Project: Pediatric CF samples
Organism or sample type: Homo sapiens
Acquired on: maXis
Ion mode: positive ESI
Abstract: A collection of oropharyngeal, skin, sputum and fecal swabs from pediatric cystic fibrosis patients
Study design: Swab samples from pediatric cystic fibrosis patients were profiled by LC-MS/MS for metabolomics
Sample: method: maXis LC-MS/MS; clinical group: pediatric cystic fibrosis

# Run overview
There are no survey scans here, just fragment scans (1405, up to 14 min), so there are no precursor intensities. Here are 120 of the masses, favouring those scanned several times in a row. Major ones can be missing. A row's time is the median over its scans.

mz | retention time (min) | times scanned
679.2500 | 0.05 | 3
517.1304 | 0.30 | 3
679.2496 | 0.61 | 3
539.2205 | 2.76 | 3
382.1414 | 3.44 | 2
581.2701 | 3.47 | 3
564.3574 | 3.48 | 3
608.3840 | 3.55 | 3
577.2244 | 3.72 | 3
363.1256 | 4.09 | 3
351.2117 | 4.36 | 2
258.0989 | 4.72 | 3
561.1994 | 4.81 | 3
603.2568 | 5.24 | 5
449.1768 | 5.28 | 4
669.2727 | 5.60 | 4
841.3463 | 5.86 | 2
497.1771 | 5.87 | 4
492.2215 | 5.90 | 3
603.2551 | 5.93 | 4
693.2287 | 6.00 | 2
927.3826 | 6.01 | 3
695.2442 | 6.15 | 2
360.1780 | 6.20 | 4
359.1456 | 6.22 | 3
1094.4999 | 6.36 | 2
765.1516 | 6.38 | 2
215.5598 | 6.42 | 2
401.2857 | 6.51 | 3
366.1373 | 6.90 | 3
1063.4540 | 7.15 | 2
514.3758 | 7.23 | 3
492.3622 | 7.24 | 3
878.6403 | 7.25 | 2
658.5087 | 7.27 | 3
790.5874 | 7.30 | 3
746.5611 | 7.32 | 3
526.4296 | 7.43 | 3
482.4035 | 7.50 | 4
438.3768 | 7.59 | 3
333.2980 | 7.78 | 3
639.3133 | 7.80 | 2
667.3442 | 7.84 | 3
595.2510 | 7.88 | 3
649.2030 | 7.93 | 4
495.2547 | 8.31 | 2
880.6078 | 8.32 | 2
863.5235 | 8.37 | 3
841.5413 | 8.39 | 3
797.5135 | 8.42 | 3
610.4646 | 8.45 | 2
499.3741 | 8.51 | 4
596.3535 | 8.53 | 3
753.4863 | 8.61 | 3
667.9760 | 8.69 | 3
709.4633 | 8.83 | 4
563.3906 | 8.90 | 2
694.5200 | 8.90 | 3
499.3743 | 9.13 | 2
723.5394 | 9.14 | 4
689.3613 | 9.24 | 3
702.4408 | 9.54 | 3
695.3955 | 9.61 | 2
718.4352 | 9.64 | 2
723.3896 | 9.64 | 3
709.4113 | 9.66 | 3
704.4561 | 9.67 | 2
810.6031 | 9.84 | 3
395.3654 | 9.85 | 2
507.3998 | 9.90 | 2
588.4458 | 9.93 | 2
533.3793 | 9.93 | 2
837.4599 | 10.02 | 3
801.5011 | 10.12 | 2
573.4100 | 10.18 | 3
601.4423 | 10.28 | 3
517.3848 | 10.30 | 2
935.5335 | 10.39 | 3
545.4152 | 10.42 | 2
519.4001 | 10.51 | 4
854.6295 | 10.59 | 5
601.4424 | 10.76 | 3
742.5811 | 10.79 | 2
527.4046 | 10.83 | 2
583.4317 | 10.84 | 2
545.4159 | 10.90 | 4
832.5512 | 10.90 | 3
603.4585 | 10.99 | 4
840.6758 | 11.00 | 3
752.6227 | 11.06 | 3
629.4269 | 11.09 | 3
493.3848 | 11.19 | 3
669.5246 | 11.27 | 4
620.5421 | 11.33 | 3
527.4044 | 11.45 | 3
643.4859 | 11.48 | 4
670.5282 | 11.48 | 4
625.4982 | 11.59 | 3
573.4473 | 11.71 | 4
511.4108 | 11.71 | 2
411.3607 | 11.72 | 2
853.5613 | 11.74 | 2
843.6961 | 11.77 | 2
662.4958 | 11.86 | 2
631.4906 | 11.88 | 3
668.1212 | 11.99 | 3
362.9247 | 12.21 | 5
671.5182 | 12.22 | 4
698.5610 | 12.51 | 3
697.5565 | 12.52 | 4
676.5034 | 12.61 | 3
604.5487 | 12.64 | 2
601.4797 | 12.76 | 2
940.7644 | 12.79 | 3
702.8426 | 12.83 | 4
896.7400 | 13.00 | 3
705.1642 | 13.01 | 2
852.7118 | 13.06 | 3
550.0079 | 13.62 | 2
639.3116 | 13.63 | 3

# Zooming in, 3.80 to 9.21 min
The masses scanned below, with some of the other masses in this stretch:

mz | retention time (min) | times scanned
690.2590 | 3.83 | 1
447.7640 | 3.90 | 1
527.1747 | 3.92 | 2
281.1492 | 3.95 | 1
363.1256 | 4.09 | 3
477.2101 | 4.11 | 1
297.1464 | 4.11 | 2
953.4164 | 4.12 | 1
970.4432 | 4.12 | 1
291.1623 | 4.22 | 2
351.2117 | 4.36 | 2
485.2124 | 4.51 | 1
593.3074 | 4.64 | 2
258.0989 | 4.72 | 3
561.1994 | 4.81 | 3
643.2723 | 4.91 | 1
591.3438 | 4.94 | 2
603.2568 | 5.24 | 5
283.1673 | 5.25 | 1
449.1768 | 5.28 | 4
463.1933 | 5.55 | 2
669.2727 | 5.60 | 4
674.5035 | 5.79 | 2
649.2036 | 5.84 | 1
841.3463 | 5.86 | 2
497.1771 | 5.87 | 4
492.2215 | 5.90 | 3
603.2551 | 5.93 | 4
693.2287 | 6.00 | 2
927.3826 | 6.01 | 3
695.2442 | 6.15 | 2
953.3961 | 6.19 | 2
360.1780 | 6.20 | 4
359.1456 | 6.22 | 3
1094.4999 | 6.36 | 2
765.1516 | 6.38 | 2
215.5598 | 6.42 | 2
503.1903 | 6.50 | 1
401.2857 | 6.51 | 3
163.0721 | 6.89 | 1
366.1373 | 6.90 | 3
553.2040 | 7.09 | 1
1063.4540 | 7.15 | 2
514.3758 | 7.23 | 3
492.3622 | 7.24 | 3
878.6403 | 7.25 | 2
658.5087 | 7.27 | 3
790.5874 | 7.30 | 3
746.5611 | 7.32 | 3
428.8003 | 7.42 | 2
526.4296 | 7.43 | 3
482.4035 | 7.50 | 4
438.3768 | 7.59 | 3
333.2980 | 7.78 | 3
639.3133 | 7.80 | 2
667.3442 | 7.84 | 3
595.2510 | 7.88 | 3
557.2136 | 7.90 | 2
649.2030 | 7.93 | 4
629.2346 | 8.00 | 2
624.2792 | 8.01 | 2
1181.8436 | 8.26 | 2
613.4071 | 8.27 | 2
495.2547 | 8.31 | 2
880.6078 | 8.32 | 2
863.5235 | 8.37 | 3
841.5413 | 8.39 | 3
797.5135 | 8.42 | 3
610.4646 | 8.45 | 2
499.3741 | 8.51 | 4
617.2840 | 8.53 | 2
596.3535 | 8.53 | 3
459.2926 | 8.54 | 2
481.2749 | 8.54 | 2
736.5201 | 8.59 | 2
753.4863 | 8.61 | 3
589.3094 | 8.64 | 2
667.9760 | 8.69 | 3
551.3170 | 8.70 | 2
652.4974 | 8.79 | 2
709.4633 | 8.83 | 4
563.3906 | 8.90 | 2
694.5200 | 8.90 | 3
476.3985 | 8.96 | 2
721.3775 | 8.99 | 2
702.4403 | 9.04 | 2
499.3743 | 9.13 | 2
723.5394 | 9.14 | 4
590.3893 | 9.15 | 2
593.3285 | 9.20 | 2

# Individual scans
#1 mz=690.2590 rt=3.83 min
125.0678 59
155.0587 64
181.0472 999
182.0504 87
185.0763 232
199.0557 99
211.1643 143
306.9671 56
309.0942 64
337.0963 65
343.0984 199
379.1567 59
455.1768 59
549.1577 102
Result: Ion formula probably C30H44NO17+. This scan alone may not settle the call. Much of the strong signal is not assigned to this ion.

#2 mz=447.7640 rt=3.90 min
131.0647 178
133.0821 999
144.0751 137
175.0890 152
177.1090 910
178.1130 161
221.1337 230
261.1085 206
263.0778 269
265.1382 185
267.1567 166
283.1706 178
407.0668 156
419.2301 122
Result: Formula: undetermined. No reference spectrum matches.

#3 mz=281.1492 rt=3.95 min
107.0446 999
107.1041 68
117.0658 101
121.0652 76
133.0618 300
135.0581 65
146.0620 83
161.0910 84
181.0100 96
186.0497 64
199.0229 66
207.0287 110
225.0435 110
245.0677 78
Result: Fragments with one fitting formula: 161.0910 C6H13N2O3+, 121.0652 C8H9O+, 117.0658 C4H9N2O2+. Candidate ion formulas, none certain: C14H21N2O4+ 0.12. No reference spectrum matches.

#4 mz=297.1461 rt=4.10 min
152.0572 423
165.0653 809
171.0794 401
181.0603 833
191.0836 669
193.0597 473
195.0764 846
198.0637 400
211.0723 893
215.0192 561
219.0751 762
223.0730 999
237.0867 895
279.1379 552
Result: Ion formula probably C19H21O3+. This scan alone may not settle the call. Much of the strong signal is not assigned to this ion.

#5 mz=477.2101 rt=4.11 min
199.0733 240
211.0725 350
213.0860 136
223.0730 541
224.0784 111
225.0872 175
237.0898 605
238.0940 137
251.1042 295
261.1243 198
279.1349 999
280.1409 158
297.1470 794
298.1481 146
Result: Composition C25H33O9+; not identified further. This scan alone may not settle the call. Much of the strong signal is not assigned to this ion.

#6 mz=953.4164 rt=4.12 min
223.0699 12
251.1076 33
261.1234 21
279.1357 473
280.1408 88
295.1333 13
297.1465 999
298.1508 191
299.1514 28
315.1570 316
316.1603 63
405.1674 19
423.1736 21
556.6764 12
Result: Ion formula probably C50H65O18+. Confidence 0.88.
Annotated peaks:
- 279.1357 = C19H19O2+
- 297.1465 = C19H21O3+
- 315.1570 = C19H23O4+
Chance of each structure for C25H32O9 [2M+H]+:
- 24% OCC1OC(OC2CCc3ccc(O)c(c3)-c3cc(ccc3O)CCC(O)C2)C(O)C(O)C1O
- 76% something else

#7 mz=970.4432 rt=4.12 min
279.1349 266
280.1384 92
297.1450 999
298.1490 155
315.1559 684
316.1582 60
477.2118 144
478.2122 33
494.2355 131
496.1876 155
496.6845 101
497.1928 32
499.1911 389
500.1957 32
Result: Composition C50H68NO18+; not identified further. Another ion of the same compound would help confirm this. Much of the strong signal is not assigned to this ion.

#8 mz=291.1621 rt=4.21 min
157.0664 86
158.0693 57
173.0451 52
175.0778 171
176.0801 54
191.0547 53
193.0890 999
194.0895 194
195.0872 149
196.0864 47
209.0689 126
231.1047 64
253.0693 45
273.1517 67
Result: Candidate ion formulas, none certain: C14H27O4S+ 0.18. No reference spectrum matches.

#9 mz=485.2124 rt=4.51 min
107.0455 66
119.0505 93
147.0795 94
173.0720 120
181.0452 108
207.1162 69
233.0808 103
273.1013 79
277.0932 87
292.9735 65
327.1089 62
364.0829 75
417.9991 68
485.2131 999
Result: Composition C25H34NaO8+; not identified further. Another ion of the same compound would help confirm this.

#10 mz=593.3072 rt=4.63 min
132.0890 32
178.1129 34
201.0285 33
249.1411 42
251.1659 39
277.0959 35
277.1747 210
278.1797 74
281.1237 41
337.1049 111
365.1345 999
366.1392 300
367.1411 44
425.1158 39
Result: Formula: undetermined. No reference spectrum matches.

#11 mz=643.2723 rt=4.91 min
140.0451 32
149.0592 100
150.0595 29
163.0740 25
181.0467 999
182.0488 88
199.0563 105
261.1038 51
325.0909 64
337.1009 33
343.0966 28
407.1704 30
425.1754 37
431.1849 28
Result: Composition C34H43O12+; not identified further. This scan alone may not settle the call. Much of the strong signal is not assigned to this ion.

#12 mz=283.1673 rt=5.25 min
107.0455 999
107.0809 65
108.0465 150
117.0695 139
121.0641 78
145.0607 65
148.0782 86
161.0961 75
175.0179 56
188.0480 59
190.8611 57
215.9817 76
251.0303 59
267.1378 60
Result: Composition C19H23O2+; not identified further. This scan alone may not settle the call. Much of the strong signal is not assigned to this ion.

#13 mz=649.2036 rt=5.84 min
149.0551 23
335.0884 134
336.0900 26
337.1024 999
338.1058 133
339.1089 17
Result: Candidate ion formulas, none certain: C24H38N2NaO17+ 0.10. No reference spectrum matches.

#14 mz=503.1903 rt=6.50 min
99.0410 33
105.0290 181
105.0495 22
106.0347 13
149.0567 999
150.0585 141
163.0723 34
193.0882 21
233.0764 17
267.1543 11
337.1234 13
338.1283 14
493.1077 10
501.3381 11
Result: Composition C26H31O10+; not identified further. This scan alone may not settle the call. Much of the strong signal is not assigned to this ion.

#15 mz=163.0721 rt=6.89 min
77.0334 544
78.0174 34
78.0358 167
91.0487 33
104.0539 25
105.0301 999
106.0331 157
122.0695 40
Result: Ion formula probably C8H12NaO2+. Possibly formed in the source. Confidence 0.60.
Annotated peaks:
- 105.0301 = C5H6NaO+ (loss of C3H6O)

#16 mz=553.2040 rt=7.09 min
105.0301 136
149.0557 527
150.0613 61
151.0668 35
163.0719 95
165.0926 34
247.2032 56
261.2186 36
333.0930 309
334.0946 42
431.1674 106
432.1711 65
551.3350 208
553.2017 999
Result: Ion formula probably C28H34NaO10+. This scan alone may not settle the call.

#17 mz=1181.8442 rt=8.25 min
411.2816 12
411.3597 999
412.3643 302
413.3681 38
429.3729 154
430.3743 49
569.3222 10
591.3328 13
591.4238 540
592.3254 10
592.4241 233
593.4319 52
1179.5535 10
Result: Composition C70H117O14+; not identified further. Confidence 0.92. Likely class: Steroids and steroid derivatives.
Annotated peaks:
- 411.3597 = C29H47O+
- 429.3729 = C29H49O2+

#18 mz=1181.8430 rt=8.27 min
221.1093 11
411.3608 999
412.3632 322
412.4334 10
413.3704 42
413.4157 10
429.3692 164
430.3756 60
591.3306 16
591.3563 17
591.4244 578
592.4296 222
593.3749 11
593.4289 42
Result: Composition C70H117O14+; not identified further. Confidence 0.92. Likely class: Steroids and steroid derivatives.
Annotated peaks:
- 411.3608 = C29H47O+
- 429.3692 = C29H49O2+

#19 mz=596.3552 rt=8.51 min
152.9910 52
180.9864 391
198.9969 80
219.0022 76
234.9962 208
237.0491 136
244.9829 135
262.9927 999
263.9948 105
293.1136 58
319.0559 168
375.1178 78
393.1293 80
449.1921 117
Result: Ion formula probably C28H55NO10P+. Another ion of the same compound would help confirm this.

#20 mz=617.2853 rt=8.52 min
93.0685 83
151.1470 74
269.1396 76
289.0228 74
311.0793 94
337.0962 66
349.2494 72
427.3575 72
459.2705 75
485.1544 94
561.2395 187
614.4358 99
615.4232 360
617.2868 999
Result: Fragments with one fitting formula: 151.1470 C11H19+. Formula: undetermined. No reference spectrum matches.

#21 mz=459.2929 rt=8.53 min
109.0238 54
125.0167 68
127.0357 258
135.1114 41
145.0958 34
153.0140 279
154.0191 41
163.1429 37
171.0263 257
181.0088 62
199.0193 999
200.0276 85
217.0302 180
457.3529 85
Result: Ion formula probably C24H43O8+. This scan alone may not settle the call.

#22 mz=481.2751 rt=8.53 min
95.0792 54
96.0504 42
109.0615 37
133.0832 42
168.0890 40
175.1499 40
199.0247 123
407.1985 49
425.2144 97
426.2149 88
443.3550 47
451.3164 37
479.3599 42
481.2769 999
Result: Composition C24H42NaO8+; not identified further. Another ion of the same compound would help confirm this.

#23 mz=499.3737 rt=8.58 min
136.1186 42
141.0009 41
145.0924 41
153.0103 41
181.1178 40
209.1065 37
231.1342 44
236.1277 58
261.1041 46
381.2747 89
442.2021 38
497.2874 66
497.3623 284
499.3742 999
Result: Ion formula probably C30H52NaO4+. This scan alone may not settle the call.

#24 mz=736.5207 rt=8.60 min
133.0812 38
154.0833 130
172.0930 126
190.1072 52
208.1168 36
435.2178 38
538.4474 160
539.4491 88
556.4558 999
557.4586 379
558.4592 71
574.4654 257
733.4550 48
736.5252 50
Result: Likely formula C38H73NO12 ([M+H]+, ion C38H74NO12+). Confidence 0.79.
Annotated peaks:
- 190.1072 = C8H16NO4+
- 538.4474 = C32H60NO5+ (loss of C6H14O7)
- 556.4558 = C32H62NO6+ (loss of C6H12O6)
- 574.4654 = C32H64NO7+ (loss of C6H10O5)
- 736.5252 = C38H74NO12+ (precursor)
Chance of each structure for C38H73NO12 [M+H]+:
- 13% CCCCCCCCCCCCCCCCCCCCCCC(O)C(=O)NC(COC1OC(CO)C(O)C(O)C1O)C(O)C(O)CCCC(=O)O (in silico)
- 87% something else

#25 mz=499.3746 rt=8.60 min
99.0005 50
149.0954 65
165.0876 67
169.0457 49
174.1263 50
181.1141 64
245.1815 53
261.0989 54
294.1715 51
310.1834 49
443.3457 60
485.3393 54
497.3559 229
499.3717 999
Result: Ion formula probably C30H52NaO4+. This scan alone may not settle the call.

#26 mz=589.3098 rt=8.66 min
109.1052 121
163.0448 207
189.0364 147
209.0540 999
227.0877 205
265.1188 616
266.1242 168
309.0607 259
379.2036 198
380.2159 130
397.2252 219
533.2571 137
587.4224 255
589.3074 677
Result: Formula: undetermined. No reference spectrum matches.

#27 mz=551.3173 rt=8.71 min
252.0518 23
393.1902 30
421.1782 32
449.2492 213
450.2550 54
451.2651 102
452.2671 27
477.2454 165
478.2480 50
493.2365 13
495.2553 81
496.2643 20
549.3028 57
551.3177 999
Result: Likely formula C28H48O9 ([M+Na]+, ion C28H48NaO9+). Another ion of the same compound would help confirm this. Confidence 0.79.
Annotated peaks:
- 449.2492 = C23H38NaO7+ (loss of C5H10O2)
- 451.2651 = C23H40NaO7+ (loss of C5H8O2)
- 477.2454 = C24H38NaO8+ (loss of C4H10O)
- 495.2553 = C24H40NaO9+ (loss of C4H8)
- 551.3177 = C28H48NaO9+ (precursor)

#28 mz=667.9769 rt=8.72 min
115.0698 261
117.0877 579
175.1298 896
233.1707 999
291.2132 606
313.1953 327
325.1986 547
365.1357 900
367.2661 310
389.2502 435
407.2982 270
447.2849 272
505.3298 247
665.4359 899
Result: Formula: undetermined. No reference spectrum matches.

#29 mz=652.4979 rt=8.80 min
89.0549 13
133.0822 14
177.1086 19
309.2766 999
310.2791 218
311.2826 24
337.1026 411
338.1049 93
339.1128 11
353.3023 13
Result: [M+NH4]+ of C34H66O10; a weak lead is CCCCCCCCC=CCCCCCCCC(=O)OCCOCCOCCOCCOCCOCCOCCOCCO or something close to it. Confidence 0.59. Likely class: Fatty Acyls.
Annotated peaks:
- 309.2766 = C20H37O2+

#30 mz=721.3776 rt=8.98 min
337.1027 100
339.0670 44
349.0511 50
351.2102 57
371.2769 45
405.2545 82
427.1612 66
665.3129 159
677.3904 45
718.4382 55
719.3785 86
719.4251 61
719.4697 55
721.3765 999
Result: Losses from the precursor: CO2 to 677.3904, C4H8 to 665.3129. Formula: undetermined. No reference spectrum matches.

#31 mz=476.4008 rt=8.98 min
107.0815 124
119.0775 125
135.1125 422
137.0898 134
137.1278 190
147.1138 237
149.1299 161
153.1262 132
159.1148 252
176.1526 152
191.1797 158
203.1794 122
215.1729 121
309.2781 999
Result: Fragments with one fitting formula: 135.1125 C5H15N2O2+, 107.0815 C3H11N2O2+. Formula: undetermined. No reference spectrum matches.

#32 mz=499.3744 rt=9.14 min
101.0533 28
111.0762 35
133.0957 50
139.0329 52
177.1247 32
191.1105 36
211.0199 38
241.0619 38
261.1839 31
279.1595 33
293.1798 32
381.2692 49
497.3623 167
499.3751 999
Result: Ion formula probably C30H52NaO4+. This scan alone may not settle the call.

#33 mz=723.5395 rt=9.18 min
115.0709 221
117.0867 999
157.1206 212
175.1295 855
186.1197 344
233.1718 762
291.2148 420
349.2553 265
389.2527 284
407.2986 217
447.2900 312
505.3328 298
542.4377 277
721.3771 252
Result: Ion formula probably C42H75O9+. Another ion of the same compound would help confirm this. Much of the strong signal is not assigned to this ion.

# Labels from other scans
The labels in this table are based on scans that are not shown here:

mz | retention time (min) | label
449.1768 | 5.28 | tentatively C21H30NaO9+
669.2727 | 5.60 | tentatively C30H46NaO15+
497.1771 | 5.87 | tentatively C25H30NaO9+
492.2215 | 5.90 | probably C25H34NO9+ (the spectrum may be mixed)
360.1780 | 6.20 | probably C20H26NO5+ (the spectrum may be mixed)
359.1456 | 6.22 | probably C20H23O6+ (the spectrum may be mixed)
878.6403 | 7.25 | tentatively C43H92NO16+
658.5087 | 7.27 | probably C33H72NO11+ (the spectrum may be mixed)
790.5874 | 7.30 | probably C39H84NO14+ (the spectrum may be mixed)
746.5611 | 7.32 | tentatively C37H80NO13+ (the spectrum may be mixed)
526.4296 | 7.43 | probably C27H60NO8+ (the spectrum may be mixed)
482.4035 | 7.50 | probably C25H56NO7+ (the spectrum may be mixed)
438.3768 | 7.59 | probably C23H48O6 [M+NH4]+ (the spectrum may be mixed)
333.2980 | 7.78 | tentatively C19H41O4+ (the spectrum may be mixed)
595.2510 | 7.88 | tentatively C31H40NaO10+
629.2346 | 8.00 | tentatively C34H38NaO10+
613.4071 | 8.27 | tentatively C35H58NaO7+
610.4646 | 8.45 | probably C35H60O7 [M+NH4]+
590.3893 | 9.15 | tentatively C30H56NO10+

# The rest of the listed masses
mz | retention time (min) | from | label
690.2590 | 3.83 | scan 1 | tentatively C30H44NO17+ (the spectrum may be mixed)
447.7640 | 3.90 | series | likely a PEG-type polymer or detergent, in a series with steps of C2H4O
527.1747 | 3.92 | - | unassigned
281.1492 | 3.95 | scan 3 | unassigned
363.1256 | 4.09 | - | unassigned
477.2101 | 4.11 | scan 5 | probably C25H33O9+ (the spectrum may be mixed)
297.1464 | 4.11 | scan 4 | tentatively C19H21O3+ (the spectrum may be mixed)
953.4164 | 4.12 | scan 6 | tentatively C50H65O18+
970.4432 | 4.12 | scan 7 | probably C50H68NO18+ (the spectrum may be mixed)
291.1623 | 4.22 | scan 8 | unassigned
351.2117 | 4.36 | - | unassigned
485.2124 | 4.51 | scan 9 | probably C25H34NaO8+
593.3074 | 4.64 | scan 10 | unassigned
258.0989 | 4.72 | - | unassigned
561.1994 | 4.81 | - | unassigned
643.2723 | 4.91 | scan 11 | probably C34H43O12+ (the spectrum may be mixed)
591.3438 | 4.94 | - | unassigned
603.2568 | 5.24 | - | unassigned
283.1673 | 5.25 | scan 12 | probably C19H23O2+ (the spectrum may be mixed)
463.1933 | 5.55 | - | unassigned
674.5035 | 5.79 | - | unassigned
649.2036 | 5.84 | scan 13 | unassigned
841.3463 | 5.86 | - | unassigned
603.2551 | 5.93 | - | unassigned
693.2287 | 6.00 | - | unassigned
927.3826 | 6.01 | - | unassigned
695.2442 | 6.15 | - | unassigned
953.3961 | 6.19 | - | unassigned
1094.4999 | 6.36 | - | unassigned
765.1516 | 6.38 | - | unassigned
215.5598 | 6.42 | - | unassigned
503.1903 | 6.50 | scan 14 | probably C26H31O10+ (the spectrum may be mixed)
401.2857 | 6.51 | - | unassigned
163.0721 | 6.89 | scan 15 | tentatively C8H12NaO2+
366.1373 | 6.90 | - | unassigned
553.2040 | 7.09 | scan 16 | tentatively C28H34NaO10+
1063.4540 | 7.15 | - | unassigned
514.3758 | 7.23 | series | likely a PEG-type polymer or detergent, in a series with steps of C2H4O
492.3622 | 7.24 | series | likely a PEG-type polymer or detergent, in a series with steps of C2H4O
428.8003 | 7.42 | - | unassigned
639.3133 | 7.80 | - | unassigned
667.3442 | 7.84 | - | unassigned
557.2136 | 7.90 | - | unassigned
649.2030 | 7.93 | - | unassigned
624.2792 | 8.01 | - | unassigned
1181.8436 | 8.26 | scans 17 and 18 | C70H117O14+
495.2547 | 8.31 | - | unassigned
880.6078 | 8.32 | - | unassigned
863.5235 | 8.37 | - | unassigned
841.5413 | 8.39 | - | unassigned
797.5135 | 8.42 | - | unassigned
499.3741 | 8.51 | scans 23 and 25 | tentatively C30H52NaO4+
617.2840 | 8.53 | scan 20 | unassigned
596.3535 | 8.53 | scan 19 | tentatively C28H55NO10P+
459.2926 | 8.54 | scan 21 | tentatively C24H43O8+
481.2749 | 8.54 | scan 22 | probably C24H42NaO8+
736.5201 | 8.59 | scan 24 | probably C38H73NO12 [M+H]+
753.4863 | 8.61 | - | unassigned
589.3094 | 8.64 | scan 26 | unassigned
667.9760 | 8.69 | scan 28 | unassigned
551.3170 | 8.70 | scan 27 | probably C28H48O9 [M+Na]+
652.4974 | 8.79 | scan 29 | tentatively CCCCCCCCC=CCCCCCCCC(=O)OCCOCCOCCOCCOCCOCCOCCOCCO or an isomer, C34H66O10 [M+NH4]+, usually a lab contaminant
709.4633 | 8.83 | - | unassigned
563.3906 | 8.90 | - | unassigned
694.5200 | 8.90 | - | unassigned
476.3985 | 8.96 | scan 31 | unassigned
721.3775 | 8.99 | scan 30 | unassigned
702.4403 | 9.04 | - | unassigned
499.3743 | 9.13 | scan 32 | tentatively C30H52NaO4+
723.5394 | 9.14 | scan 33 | tentatively C42H75O9+ (the spectrum may be mixed)
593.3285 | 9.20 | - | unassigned